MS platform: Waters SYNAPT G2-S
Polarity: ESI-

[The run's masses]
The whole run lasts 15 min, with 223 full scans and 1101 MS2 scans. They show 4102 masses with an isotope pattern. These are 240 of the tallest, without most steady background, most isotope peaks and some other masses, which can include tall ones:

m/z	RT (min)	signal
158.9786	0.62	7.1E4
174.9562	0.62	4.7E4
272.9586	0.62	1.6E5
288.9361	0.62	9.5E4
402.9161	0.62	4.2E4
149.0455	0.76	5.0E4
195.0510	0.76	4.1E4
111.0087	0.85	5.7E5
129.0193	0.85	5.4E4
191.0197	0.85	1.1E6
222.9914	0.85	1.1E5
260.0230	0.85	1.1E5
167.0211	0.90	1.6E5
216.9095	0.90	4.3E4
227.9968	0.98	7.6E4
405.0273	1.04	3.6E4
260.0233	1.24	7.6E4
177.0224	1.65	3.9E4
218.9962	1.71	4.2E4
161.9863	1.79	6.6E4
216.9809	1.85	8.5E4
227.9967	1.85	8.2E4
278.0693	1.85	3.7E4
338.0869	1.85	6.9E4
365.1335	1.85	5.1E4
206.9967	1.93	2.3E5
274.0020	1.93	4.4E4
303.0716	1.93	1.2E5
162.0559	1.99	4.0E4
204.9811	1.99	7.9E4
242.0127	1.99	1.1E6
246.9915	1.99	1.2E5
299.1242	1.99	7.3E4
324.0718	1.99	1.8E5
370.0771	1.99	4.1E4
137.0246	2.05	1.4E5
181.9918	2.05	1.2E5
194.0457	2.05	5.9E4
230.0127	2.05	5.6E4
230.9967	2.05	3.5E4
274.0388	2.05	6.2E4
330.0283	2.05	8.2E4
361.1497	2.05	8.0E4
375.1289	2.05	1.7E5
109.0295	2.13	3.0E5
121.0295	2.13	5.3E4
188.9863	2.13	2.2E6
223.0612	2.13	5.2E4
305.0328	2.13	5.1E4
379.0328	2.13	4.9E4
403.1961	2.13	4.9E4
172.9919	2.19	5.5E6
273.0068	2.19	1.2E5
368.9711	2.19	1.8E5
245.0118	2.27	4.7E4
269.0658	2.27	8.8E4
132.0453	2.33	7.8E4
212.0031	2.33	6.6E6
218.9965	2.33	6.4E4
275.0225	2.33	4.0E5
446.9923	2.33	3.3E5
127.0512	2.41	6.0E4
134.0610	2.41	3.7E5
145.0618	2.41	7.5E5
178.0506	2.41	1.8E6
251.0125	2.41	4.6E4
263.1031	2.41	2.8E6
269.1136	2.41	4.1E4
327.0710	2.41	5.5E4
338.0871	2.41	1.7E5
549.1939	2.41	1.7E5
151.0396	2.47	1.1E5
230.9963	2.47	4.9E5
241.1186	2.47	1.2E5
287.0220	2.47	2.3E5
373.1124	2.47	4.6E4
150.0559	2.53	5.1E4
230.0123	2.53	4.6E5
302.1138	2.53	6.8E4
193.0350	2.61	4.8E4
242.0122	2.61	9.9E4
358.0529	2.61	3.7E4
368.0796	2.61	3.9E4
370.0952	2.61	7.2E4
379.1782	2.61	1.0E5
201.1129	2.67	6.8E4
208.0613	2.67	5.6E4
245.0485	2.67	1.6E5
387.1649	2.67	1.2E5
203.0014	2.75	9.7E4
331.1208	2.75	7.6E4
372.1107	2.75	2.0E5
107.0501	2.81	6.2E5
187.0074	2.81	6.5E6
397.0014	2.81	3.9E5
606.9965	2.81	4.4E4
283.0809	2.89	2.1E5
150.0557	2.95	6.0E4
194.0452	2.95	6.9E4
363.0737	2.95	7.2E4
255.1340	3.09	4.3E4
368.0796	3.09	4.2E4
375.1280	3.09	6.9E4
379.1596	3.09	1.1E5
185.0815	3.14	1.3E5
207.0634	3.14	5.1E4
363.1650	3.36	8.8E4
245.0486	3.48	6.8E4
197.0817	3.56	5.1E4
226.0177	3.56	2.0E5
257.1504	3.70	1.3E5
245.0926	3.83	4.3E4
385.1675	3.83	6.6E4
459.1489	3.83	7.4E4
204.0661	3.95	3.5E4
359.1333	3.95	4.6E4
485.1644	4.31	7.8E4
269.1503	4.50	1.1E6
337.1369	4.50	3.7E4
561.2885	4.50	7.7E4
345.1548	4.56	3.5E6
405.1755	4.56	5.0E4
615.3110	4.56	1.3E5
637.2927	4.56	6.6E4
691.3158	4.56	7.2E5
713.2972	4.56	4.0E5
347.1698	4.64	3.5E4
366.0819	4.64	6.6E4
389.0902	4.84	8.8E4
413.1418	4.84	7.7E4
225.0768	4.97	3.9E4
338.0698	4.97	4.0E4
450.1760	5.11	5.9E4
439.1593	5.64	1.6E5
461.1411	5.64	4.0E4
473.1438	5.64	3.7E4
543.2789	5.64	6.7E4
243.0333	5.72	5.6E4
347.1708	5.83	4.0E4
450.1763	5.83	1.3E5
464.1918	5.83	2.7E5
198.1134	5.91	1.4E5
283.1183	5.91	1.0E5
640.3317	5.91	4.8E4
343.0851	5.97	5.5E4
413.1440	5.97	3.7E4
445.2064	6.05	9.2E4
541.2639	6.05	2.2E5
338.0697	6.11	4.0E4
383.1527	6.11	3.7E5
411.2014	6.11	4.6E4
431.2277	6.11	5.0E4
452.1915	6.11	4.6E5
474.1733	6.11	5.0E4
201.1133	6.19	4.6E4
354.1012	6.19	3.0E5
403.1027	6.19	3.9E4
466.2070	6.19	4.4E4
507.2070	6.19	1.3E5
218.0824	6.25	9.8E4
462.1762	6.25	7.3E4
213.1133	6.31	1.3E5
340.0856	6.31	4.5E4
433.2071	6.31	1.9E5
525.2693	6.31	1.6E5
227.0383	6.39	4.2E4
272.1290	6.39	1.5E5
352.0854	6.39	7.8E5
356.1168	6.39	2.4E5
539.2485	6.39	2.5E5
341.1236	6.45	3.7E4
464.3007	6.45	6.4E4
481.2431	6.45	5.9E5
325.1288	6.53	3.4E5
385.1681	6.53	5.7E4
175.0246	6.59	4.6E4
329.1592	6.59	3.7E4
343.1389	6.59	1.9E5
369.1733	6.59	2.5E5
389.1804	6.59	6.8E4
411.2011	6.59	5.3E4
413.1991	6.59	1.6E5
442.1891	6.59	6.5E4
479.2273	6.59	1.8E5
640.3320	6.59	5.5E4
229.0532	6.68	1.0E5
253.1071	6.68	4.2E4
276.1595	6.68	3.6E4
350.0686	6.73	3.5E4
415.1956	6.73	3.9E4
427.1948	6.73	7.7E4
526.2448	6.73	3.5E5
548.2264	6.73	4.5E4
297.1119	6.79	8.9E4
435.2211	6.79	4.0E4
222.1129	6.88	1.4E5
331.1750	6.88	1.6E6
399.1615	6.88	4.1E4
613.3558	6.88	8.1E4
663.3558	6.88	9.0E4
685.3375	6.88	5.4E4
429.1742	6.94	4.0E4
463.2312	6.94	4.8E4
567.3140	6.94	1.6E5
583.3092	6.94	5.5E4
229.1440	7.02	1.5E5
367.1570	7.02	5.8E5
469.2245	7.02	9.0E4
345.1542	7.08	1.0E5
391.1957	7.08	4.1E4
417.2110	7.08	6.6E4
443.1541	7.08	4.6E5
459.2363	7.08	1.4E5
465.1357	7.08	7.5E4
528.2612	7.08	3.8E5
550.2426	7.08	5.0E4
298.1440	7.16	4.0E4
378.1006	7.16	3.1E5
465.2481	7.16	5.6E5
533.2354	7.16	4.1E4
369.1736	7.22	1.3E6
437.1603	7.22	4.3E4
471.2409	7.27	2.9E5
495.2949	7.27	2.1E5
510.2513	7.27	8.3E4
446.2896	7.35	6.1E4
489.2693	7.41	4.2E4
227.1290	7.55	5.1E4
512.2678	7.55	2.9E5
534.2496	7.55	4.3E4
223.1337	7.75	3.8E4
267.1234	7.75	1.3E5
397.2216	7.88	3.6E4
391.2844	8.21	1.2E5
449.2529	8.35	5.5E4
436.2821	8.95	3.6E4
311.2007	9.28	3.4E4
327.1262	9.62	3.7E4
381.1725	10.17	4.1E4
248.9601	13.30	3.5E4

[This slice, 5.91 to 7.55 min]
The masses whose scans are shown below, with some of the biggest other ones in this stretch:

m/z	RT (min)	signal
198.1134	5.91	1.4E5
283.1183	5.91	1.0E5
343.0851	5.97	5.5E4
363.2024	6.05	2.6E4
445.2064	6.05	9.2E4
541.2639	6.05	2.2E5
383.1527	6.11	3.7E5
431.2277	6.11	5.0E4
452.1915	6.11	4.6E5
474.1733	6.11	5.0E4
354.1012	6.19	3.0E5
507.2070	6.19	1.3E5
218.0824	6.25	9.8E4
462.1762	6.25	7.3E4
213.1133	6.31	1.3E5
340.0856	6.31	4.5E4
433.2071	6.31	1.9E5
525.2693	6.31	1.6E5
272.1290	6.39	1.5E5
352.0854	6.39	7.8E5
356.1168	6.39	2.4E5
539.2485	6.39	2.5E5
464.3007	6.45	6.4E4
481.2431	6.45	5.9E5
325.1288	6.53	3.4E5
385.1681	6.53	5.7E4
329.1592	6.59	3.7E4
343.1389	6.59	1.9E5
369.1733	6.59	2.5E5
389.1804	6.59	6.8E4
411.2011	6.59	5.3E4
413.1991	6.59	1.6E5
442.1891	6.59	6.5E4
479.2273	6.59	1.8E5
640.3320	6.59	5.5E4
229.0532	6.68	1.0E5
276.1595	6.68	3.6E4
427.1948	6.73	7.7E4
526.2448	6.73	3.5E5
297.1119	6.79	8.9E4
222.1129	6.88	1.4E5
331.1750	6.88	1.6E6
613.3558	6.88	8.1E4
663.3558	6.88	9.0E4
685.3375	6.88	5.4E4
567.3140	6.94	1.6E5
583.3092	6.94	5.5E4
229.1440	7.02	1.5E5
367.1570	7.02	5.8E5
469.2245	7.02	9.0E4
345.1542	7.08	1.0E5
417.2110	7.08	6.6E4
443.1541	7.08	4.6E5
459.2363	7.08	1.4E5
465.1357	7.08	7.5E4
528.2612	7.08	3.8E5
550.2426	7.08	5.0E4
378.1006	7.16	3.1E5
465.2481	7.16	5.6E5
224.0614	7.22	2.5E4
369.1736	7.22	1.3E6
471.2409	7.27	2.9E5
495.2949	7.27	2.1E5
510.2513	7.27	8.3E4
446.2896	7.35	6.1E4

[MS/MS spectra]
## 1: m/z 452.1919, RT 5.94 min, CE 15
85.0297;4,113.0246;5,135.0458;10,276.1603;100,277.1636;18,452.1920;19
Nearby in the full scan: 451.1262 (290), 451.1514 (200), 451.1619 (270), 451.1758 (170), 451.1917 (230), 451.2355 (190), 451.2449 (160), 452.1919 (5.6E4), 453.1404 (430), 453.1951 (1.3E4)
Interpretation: C22H30NO9-; most likely C22H31NO9 as [M-H]-. No structure assigned. Estimated probability 0.88.
Candidates for C22H31NO9 [M-H]-, with the chance of each:
  O=C(O)C1OC(Oc2cc(CCCCC(=O)N3CCCCC3)ccc2O)C(O)C(O)C1O (in silico), p=7%
  O=C(O)C1OC(Oc2ccc(CCCCC(=O)N3CCCCC3)cc2O)C(O)C(O)C1O (in silico), p=7%
  something else, p=86%
Peak formulas, by exact mass:
  m/z 113.0246 C5H5O3-
  m/z 135.0458 C8H7O2-
  m/z 276.1603 C16H22NO3-
  m/z 452.1920 C22H30NO9- (precursor)

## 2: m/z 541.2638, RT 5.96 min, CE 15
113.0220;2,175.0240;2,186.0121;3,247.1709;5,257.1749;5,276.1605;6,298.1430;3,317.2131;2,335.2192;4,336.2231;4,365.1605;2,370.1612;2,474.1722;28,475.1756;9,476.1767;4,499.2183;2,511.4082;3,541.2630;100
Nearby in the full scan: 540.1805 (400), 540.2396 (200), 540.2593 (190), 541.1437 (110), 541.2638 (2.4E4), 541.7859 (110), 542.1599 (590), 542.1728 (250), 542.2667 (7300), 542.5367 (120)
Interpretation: Ion formula probably C27H41O11-. This scan alone may not settle the call.

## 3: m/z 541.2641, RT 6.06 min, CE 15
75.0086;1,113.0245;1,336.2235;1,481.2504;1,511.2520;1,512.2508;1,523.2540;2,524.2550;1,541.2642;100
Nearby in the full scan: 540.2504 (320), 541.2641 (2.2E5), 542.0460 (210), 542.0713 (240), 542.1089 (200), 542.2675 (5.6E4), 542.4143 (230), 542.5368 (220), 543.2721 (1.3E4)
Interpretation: Ion formula probably C27H41O11-. This scan alone may not settle the call. Estimated probability 0.76.
Peak formulas, by exact mass:
  m/z 75.0086 C2H3O3-
  m/z 113.0245 C5H5O3-
  m/z 511.2520 C26H39O10- loss of CH2O
  m/z 523.2540 C27H39O10- loss of H2O
  m/z 541.2642 C27H41O11- (precursor)

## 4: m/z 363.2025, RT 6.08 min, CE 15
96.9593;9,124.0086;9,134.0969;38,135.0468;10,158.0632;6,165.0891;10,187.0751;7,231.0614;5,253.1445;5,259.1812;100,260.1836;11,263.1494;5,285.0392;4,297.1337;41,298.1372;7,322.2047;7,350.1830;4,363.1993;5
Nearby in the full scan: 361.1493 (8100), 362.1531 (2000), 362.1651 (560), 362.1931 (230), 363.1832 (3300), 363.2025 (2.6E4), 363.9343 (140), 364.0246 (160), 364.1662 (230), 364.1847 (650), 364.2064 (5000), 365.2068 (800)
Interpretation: Formula candidates: C18H27N4O4- 0.09. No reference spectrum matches.

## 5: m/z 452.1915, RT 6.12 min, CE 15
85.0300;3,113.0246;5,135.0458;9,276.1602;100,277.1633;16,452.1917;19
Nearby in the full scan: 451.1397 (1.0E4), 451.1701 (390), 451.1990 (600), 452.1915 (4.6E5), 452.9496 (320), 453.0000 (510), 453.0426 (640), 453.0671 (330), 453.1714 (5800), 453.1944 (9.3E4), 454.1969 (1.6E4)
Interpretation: C22H30NO9-; most likely C22H31NO9 as [M-H]-. No structure assigned. Estimated probability 0.88.
Candidates for C22H31NO9 [M-H]-, with the chance of each:
  O=C(O)C1OC(Oc2cc(CCCCC(=O)N3CCCCC3)ccc2O)C(O)C(O)C1O (in silico), p=7%
  O=C(O)C1OC(Oc2ccc(CCCCC(=O)N3CCCCC3)cc2O)C(O)C(O)C1O (in silico), p=7%
  something else, p=86%
Peak formulas, by exact mass:
  m/z 113.0246 C5H5O3-
  m/z 135.0458 C8H7O2-
  m/z 276.1602 C16H22NO3-
  m/z 452.1917 C22H30NO9- (precursor)

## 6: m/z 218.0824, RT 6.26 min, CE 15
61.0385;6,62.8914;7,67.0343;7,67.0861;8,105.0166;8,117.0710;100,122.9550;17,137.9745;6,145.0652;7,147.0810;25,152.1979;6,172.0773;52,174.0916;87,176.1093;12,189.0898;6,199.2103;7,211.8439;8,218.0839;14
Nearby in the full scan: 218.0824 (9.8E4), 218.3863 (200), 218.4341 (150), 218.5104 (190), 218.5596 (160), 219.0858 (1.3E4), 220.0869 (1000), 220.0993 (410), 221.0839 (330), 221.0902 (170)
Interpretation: Composition C12H12NO3-; not identified further. Estimated probability 0.99.
Peak formulas, by exact mass:
  m/z 117.0710 C9H9-
  m/z 145.0652 C10H9O- loss of C2H3NO2
  m/z 147.0810 C10H11O- loss of C2HNO2
  m/z 172.0773 C11H10NO- loss of CH2O2
  m/z 174.0916 C11H12NO- loss of CO2
  m/z 218.0839 C12H12NO3- (precursor)

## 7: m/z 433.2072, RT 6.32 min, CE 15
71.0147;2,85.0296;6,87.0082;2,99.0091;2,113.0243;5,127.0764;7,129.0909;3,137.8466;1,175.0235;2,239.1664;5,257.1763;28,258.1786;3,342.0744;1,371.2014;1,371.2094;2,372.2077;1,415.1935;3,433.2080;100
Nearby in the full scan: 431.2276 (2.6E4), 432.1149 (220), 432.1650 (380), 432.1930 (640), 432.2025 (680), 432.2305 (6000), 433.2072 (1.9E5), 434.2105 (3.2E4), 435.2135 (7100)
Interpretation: C20H33O10-; most likely C20H34O10 as [M-H]-. No structure assigned. Estimated probability 0.91.
Peak formulas, by exact mass:
  m/z 71.0147 C3H3O2-
  m/z 85.0296 C4H5O2-
  m/z 87.0082 C3H3O3-
  m/z 99.0091 C4H3O3-
  m/z 113.0243 C5H5O3-
  m/z 127.0764 C7H11O2-
  m/z 129.0909 C7H13O2-
  m/z 175.0235 C6H7O6-
  m/z 239.1664 C14H23O3-
  m/z 257.1763 C14H25O4-
  m/z 371.2094 C19H31O7- loss of CH2O3
  m/z 433.2080 C20H33O10- (precursor)

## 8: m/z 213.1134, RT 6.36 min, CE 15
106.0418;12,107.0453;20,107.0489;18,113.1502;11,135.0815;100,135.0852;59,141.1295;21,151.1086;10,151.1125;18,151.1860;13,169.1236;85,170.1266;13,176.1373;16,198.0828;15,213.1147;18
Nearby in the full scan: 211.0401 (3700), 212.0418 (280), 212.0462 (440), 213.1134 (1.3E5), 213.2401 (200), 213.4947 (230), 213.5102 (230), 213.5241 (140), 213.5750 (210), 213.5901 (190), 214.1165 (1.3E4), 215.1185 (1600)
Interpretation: Ion formula probably C11H17O4-. Estimated probability 0.69.
Candidates for C11H18O4 [M-H]-, with the chance of each:
  Piliformic-acid, CCCCCC=C(C(=O)O)C(C)C(=O)O, p=4%
  2,2'-(3-methylcyclohexane-1,1-diyl)diacetic acid, CC1CCCC(CC(=O)O)(CC(=O)O)C1, p=4%
  hexylitaconic acid, C=C(C(=O)O)C(CCCCCC)C(=O)O, p=4%
  something else, p=88%
Peak formulas, by exact mass:
  m/z 135.0815 C9H11O- loss of C2H6O3
  m/z 141.1295 C9H17O- loss of C2O3
  m/z 151.1125 C10H15O- loss of CH2O3
  m/z 169.1236 C10H17O2- loss of CO2
  m/z 213.1147 C11H17O4- (precursor)

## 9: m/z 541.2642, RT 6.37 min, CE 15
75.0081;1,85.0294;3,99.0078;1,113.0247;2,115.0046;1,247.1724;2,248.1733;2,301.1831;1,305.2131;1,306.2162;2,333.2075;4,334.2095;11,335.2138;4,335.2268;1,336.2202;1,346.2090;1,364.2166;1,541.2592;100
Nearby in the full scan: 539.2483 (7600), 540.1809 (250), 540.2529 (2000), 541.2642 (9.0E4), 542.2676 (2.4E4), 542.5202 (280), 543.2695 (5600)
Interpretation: Formula: undetermined. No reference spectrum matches.

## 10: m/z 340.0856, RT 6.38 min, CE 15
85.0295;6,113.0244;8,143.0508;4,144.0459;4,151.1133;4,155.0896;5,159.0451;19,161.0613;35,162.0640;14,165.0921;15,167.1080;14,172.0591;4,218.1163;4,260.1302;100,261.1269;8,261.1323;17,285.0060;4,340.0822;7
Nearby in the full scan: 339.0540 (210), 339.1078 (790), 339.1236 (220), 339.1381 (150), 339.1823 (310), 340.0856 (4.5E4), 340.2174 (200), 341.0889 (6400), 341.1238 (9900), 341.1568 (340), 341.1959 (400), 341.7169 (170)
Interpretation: Mass differences fit SO3 to 260.1302. Formula candidates: C15H18NO6S- 0.34. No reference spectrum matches.

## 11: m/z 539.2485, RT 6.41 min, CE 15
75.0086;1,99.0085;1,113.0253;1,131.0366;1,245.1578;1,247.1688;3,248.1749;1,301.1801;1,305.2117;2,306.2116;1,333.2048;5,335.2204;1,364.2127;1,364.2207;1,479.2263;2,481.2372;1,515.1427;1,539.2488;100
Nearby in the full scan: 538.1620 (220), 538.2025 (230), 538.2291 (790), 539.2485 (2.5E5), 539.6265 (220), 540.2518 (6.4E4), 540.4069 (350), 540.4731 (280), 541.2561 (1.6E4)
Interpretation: Ion formula probably C27H39O11-. Another ion of the same compound would help confirm this. Estimated probability 0.68.
Peak formulas, by exact mass:
  m/z 75.0086 C2H3O3-
  m/z 99.0085 C4H3O3-
  m/z 113.0253 C5H5O3-
  m/z 247.1688 C16H23O2-
  m/z 301.1801 C19H25O3-
  m/z 305.2117 C19H29O3-
  m/z 333.2048 C20H29O4-
  m/z 335.2204 C20H31O4-
  m/z 479.2263 C25H35O9- loss of C2H4O2
  m/z 539.2488 C27H39O11- (precursor)

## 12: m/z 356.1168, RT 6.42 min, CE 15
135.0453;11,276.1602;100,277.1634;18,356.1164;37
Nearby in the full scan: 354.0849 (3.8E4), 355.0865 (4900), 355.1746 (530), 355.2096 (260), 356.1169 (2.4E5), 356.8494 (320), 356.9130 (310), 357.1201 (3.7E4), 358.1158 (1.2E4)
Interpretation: C16H22NO6S-; most likely C16H23NO6S as [M-H]-. No structure assigned. Estimated probability 0.82.
Candidates for C16H23NO6S [M-H]-, with the chance of each:
  Desmethyltetrahydropiperine sulfate, O=C(CCCCc1ccc(O)c(OS(=O)(=O)O)c1)N1CCCCC1, p=46%
  something else, p=54%
Peak formulas, by exact mass:
  m/z 135.0453 C8H7O2-
  m/z 276.1602 C16H22NO3- loss of SO3
  m/z 356.1164 C16H22NO6S- (precursor)

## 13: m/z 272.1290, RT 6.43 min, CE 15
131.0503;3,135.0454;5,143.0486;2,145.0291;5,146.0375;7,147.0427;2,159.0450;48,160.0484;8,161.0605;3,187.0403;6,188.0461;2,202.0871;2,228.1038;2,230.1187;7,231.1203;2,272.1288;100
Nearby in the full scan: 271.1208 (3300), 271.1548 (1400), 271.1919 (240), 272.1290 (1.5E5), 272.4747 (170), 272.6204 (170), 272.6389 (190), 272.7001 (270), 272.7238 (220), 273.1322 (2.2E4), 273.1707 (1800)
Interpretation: Composition C16H18NO3-; not identified further. Estimated probability 1.00.
Peak formulas, by exact mass:
  m/z 131.0503 C9H7O-
  m/z 135.0454 C8H7O2-
  m/z 145.0291 C9H5O2-
  m/z 159.0450 C10H7O2-
  m/z 161.0605 C10H9O2-
  m/z 187.0403 C11H7O3- loss of C5H11N
  m/z 230.1187 C14H16NO2- loss of C2H2O
  m/z 272.1288 C16H18NO3- (precursor)

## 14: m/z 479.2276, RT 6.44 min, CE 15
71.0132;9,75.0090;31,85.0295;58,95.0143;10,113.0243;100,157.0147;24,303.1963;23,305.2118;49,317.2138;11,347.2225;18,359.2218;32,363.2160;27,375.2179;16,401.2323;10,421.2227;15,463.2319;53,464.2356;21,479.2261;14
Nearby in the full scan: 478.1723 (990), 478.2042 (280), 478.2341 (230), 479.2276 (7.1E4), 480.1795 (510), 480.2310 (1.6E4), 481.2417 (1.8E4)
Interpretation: C25H35O9-; most likely C25H36O9 as [M-H]-. No structure assigned. Estimated probability 0.72.
Peak formulas, by exact mass:
  m/z 71.0132 C3H3O2-
  m/z 75.0090 C2H3O3-
  m/z 85.0295 C4H5O2-
  m/z 95.0143 C5H3O2-
  m/z 113.0243 C5H5O3-
  m/z 157.0147 C6H5O5-
  m/z 303.1963 C19H27O3-
  m/z 305.2118 C19H29O3-
  m/z 317.2138 C20H29O3-
  m/z 347.2225 C21H31O4-
  m/z 359.2218 C22H31O4-
  m/z 363.2160 C21H31O5-
  m/z 375.2179 C22H31O5-
  m/z 401.2323 C24H33O5- loss of CH2O4
  m/z 421.2227 C23H33O7- loss of C2H2O2
  m/z 479.2261 C25H35O9- (precursor)

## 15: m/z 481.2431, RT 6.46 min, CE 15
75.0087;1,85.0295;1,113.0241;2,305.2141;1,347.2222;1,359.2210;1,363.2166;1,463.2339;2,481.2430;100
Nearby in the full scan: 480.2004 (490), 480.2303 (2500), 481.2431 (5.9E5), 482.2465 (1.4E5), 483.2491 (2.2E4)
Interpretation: C25H37O9-; most likely C25H38O9 as [M-H]-. No structure assigned. Estimated probability 0.97.
Candidates for C25H38O9 [M-H]-, with the chance of each:
  11-beta-hydroxyandrosterone-3-glucuronide, CC12CC(O)C3C(CCC4CC(OC5OC(C(=O)O)C(O)C(O)C5O)CCC43C)C1CCC2=O, p=7%
  CC12CCC3C(CCC4CC(OC5OC(C(=O)O)C(O)C(O)C5O)CC(O)C43C)C1CCC2=O, p=4%
  something else, p=89%
Peak formulas, by exact mass:
  m/z 75.0087 C2H3O3-
  m/z 85.0295 C4H5O2-
  m/z 113.0241 C5H5O3-
  m/z 305.2141 C19H29O3-
  m/z 347.2222 C21H31O4-
  m/z 359.2210 C22H31O4-
  m/z 363.2166 C21H31O5-
  m/z 463.2339 C25H35O8- loss of H2O
  m/z 481.2430 C25H37O9- (precursor)

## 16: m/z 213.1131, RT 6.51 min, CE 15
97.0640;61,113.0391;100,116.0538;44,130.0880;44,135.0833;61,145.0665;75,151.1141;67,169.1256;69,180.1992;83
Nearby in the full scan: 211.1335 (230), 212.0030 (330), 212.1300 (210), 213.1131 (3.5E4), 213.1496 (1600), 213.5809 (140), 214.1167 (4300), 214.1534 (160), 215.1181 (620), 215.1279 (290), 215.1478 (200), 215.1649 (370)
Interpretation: Ion formula probably C11H17O4-.

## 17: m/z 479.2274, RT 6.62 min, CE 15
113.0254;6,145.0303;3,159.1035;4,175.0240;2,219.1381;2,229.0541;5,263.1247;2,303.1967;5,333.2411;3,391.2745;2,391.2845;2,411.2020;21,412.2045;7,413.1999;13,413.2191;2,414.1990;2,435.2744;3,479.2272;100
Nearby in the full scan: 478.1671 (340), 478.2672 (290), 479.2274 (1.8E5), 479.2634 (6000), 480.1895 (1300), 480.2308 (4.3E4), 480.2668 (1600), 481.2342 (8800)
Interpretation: Ion formula probably C25H35O9-. This scan alone may not settle the call. Estimated probability 0.71.
Peak formulas, by exact mass:
  m/z 113.0254 C5H5O3-
  m/z 145.0303 C9H5O2-
  m/z 159.1035 C8H15O3-
  m/z 175.0240 C6H7O6-
  m/z 219.1381 C14H19O2-
  m/z 303.1967 C19H27O3-
  m/z 333.2411 C21H33O3-
  m/z 411.2020 C21H31O8- loss of C4H4O
  m/z 413.1999 C24H29O6-
  m/z 413.2191 C21H33O8- loss of C4H2O
  m/z 479.2272 C25H35O9- (precursor)

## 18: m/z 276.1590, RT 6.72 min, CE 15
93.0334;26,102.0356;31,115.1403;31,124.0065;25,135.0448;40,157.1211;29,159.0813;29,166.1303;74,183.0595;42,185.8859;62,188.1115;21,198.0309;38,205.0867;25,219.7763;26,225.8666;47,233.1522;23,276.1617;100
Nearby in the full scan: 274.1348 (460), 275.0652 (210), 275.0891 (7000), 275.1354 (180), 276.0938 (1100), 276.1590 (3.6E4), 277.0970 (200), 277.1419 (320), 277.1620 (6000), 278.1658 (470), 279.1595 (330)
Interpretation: Ion formula probably C16H22NO3-. This scan alone may not settle the call.

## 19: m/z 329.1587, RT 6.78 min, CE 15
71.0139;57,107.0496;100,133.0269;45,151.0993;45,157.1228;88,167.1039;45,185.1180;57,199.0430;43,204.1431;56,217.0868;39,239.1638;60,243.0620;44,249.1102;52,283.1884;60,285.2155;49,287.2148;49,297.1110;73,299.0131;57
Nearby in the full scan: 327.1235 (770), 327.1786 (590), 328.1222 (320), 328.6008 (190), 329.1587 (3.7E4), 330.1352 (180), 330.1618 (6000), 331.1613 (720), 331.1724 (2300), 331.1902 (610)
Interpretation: Ion formula probably C16H25O7-. This scan alone may not settle the call. Some main peaks are unassigned, so the spectrum may be mixed.

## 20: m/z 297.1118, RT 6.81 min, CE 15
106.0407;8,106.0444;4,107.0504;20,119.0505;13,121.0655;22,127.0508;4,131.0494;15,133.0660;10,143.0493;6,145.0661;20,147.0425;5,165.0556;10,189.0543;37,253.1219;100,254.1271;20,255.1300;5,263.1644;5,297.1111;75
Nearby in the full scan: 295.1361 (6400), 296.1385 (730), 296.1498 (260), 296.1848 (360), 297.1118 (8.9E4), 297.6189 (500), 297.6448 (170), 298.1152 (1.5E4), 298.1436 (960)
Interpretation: [M-H]- of C18H18O4. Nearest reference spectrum Enterolactone, c1ccc(O)cc1CC1C(=O)OCC1Cc1cccc(O)c1; the fit is partial, so an isomer is as likely.
Peak formulas, by exact mass:
  m/z 107.0504 C7H7O-
  m/z 119.0505 C8H7O-
  m/z 121.0655 C8H9O-
  m/z 131.0494 C9H7O-
  m/z 133.0660 C9H9O-
  m/z 143.0493 C10H7O-
  m/z 145.0661 C10H9O-
  m/z 165.0556 C9H9O3-
  m/z 189.0543 C11H9O3-
  m/z 253.1219 C17H17O2- loss of CO2
  m/z 297.1111 C18H17O4- (precursor)

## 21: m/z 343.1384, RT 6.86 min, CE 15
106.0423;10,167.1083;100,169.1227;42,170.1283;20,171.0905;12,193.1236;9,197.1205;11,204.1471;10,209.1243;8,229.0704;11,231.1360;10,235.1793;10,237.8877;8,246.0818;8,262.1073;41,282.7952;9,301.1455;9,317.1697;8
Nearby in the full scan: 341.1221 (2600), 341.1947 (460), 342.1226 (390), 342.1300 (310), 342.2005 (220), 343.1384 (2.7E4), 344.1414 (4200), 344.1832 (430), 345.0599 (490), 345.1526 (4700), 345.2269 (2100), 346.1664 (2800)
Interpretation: Ion formula probably C16H23O8-. This scan alone may not settle the call. Estimated probability 0.78.
Peak formulas, by exact mass:
  m/z 167.1083 C10H15O2-
  m/z 169.1227 C10H17O2-
  m/z 193.1236 C12H17O2-
  m/z 229.0704 C10H13O6-

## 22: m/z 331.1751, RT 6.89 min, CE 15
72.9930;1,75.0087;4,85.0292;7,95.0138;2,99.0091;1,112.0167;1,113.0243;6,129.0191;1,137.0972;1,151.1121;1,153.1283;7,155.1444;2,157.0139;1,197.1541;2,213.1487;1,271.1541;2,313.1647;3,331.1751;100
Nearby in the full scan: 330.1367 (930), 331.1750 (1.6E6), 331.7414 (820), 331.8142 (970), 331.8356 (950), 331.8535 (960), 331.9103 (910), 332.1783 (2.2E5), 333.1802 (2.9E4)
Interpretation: Composition C16H27O7-; not identified further. Estimated probability 0.99.
Peak formulas, by exact mass:
  m/z 72.9930 C2HO3-
  m/z 75.0087 C2H3O3-
  m/z 85.0292 C4H5O2-
  m/z 95.0138 C5H3O2-
  m/z 99.0091 C4H3O3-
  m/z 113.0243 C5H5O3-
  m/z 129.0191 C5H5O4-
  m/z 137.0972 C9H13O-
  m/z 151.1121 C10H15O-
  m/z 153.1283 C10H17O-
  m/z 155.1444 C10H19O-
  m/z 157.0139 C6H5O5-
  m/z 197.1541 C12H21O2-
  m/z 213.1487 C12H21O3-
  m/z 271.1541 C14H23O5- loss of C2H4O2
  m/z 313.1647 C16H25O6- loss of H2O
  m/z 331.1751 C16H27O7- (precursor)

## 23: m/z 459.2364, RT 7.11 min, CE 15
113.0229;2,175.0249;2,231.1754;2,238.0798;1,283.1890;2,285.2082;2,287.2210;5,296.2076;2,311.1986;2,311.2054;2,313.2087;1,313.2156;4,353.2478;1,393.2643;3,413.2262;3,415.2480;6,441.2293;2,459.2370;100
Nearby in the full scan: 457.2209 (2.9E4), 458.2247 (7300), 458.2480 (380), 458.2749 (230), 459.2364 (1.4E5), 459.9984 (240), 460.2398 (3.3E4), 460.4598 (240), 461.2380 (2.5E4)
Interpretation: Mass differences fit H2O to 441.2293, CO2 to 415.2480. Formula: undetermined. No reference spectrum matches.

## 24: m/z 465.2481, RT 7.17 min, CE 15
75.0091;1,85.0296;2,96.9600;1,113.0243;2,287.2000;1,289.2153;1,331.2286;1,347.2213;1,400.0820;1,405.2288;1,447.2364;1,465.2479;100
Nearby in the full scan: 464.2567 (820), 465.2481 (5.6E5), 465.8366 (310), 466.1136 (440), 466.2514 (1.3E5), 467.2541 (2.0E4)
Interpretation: Composition C25H37O8-; not identified further. Estimated probability 0.99.
Peak formulas, by exact mass:
  m/z 75.0091 C2H3O3-
  m/z 85.0296 C4H5O2-
  m/z 113.0243 C5H5O3-
  m/z 287.2000 C19H27O2-
  m/z 289.2153 C19H29O2-
  m/z 331.2286 C21H31O3-
  m/z 347.2213 C21H31O4-
  m/z 405.2288 C23H33O6- loss of C2H4O2
  m/z 447.2364 C25H35O7- loss of H2O
  m/z 465.2479 C25H37O8- (precursor)

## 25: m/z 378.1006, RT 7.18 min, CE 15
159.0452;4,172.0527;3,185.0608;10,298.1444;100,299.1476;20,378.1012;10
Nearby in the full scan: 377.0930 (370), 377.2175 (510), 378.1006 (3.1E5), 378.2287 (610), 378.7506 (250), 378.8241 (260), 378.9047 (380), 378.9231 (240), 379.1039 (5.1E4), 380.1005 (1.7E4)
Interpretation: C18H20NO6S-; most likely C18H21NO6S as [M-H]-. No structure assigned. Estimated probability 0.97.
Peak formulas, by exact mass:
  m/z 185.0608 C12H9O2-
  m/z 298.1444 C18H20NO3- loss of SO3
  m/z 378.1012 C18H20NO6S- (precursor)

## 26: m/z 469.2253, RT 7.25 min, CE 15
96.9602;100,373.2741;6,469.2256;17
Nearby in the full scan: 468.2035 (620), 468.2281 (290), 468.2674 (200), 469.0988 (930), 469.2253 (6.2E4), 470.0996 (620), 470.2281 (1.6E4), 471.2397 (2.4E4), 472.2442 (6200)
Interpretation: Formula candidates: C24H37O7S- 0.27. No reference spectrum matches.

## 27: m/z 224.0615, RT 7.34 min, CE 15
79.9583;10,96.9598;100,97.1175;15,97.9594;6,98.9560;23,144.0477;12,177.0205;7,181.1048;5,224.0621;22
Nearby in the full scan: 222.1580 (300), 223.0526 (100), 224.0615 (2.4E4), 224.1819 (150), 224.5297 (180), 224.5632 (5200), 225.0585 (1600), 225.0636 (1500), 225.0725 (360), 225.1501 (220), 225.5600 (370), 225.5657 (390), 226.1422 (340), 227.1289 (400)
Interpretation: Reads as multiply charged ion. Another ion of the same compound would help confirm this. Estimated probability 0.90.

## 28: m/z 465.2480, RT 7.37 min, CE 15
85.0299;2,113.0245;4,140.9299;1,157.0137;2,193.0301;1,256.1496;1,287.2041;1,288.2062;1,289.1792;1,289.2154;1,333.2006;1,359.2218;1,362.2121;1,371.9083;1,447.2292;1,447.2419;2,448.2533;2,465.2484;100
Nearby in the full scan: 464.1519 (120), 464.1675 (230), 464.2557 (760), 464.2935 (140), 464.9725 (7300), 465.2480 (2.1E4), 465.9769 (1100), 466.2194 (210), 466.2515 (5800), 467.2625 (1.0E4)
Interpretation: C25H37O8-; most likely C25H38O8 as [M-H]-. No structure assigned. Estimated probability 0.78.
Peak formulas, by exact mass:
  m/z 85.0299 C4H5O2-
  m/z 113.0245 C5H5O3-
  m/z 157.0137 C6H5O5-
  m/z 287.2041 C19H27O2-
  m/z 289.1792 C18H25O3-
  m/z 289.2154 C19H29O2-
  m/z 359.2218 C22H31O4-
  m/z 447.2419 C25H35O7- loss of H2O
  m/z 465.2484 C25H37O8- (precursor)

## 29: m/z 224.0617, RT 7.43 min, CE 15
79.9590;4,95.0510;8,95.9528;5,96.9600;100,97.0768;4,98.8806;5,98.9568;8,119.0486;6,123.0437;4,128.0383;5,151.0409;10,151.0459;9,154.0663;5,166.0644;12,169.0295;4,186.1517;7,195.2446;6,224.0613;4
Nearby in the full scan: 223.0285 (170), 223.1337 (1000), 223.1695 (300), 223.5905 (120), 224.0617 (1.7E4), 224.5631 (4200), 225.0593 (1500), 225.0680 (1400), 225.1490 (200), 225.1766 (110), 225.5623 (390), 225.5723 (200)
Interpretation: C7H14NO5S-; most likely C7H15NO5S as [M-H]-. No structure assigned. This scan alone may not settle the call. Estimated probability 0.75.
Peak formulas, by exact mass:
  m/z 95.0510 C6H7O-
  m/z 96.9600 HO4S-
  m/z 224.0613 C7H14NO5S- (precursor)

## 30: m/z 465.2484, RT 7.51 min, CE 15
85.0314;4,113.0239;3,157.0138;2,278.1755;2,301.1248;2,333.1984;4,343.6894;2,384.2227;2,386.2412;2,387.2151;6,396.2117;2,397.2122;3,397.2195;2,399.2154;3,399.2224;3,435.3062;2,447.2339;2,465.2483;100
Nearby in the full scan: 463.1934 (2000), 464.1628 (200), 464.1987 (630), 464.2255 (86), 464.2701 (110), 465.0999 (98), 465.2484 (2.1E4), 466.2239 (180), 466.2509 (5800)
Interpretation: Ion formula probably C25H37O8-.

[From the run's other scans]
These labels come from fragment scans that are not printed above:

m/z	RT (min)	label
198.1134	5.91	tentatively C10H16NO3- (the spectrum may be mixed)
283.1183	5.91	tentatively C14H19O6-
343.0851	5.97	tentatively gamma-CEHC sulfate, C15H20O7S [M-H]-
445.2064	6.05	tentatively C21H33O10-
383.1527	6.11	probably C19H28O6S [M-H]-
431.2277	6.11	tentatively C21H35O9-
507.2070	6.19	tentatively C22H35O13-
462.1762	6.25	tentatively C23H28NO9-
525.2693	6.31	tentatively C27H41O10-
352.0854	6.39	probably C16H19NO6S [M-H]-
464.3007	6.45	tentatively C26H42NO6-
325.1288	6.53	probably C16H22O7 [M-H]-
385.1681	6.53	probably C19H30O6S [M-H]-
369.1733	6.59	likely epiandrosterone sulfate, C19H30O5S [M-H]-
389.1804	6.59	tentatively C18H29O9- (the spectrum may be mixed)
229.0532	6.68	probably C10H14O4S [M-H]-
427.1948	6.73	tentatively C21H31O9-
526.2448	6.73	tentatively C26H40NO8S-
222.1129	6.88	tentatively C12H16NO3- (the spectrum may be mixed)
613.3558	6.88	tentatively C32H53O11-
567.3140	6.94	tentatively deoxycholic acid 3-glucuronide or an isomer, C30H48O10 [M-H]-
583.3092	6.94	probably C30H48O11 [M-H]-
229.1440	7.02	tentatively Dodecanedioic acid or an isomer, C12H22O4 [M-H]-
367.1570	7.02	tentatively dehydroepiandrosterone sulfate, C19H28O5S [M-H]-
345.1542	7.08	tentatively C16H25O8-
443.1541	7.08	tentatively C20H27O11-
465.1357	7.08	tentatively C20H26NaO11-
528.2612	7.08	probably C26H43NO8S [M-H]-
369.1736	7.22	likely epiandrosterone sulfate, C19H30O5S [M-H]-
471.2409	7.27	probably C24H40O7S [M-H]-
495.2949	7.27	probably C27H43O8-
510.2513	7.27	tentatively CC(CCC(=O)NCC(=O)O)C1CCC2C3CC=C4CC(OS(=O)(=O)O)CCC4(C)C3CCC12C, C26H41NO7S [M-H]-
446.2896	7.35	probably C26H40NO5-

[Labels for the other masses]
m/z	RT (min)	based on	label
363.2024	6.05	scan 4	not assigned
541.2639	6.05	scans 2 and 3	tentatively C27H41O11-
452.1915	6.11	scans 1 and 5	probably C22H31NO9 [M-H]-
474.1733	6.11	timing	probably [M+Na-2H]- of the molecule that gives 452.1915 (C22H31NO9)
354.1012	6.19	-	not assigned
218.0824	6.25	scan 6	C12H12NO3-
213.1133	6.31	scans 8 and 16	tentatively C11H17O4-
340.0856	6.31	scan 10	not assigned
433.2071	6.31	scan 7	probably C20H34O10 [M-H]-
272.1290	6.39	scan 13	C16H18NO3-
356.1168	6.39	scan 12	probably C16H23NO6S [M-H]-
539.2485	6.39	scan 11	tentatively C27H39O11-
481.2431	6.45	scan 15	probably C25H38O9 [M-H]-
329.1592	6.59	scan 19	tentatively C16H25O7- (the spectrum may be mixed)
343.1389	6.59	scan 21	tentatively C16H23O8-
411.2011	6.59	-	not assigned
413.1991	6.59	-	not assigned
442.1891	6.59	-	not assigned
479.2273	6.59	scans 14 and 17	probably C25H36O9 [M-H]-
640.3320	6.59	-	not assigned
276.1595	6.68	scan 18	tentatively C16H22NO3-
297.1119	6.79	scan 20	tentatively Enterolactone or an isomer, C18H18O4 [M-H]-
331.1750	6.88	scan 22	C16H27O7-, which with 663.3558 and 685.3375 fits [M-H]- of C16H28O7
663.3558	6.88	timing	probably [2M-H]- of the molecule that gives 331.1750 (C16H28O7)
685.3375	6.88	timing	probably [2M+Na-2H]- of the molecule that gives 331.1750 (C16H28O7)
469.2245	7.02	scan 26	not assigned
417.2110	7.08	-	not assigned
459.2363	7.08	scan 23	not assigned
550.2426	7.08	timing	probably [M+Na-2H]- of the molecule that gives 528.2612 (C26H43NO8S)
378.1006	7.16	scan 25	probably C18H21NO6S [M-H]-
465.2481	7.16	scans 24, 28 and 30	probably C25H38O8 [M-H]-
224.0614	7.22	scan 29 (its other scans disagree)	probably C7H15NO5S [M-H]-

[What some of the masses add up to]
- At 6.11 min, 2 masses probably come from one molecule, C22H31NO9: 452.1915 [M-H]- and 474.1733 [M+Na-2H]-.
- At 6.88 min, 3 masses probably come from one molecule, C16H28O7: 331.1750 [M-H]-, 663.3558 [2M-H]- and 685.3375 [2M+Na-2H]-.
- At 7.08 min, 2 masses probably come from one molecule, C26H43NO8S: 528.2612 [M-H]- and 550.2426 [M+Na-2H]-.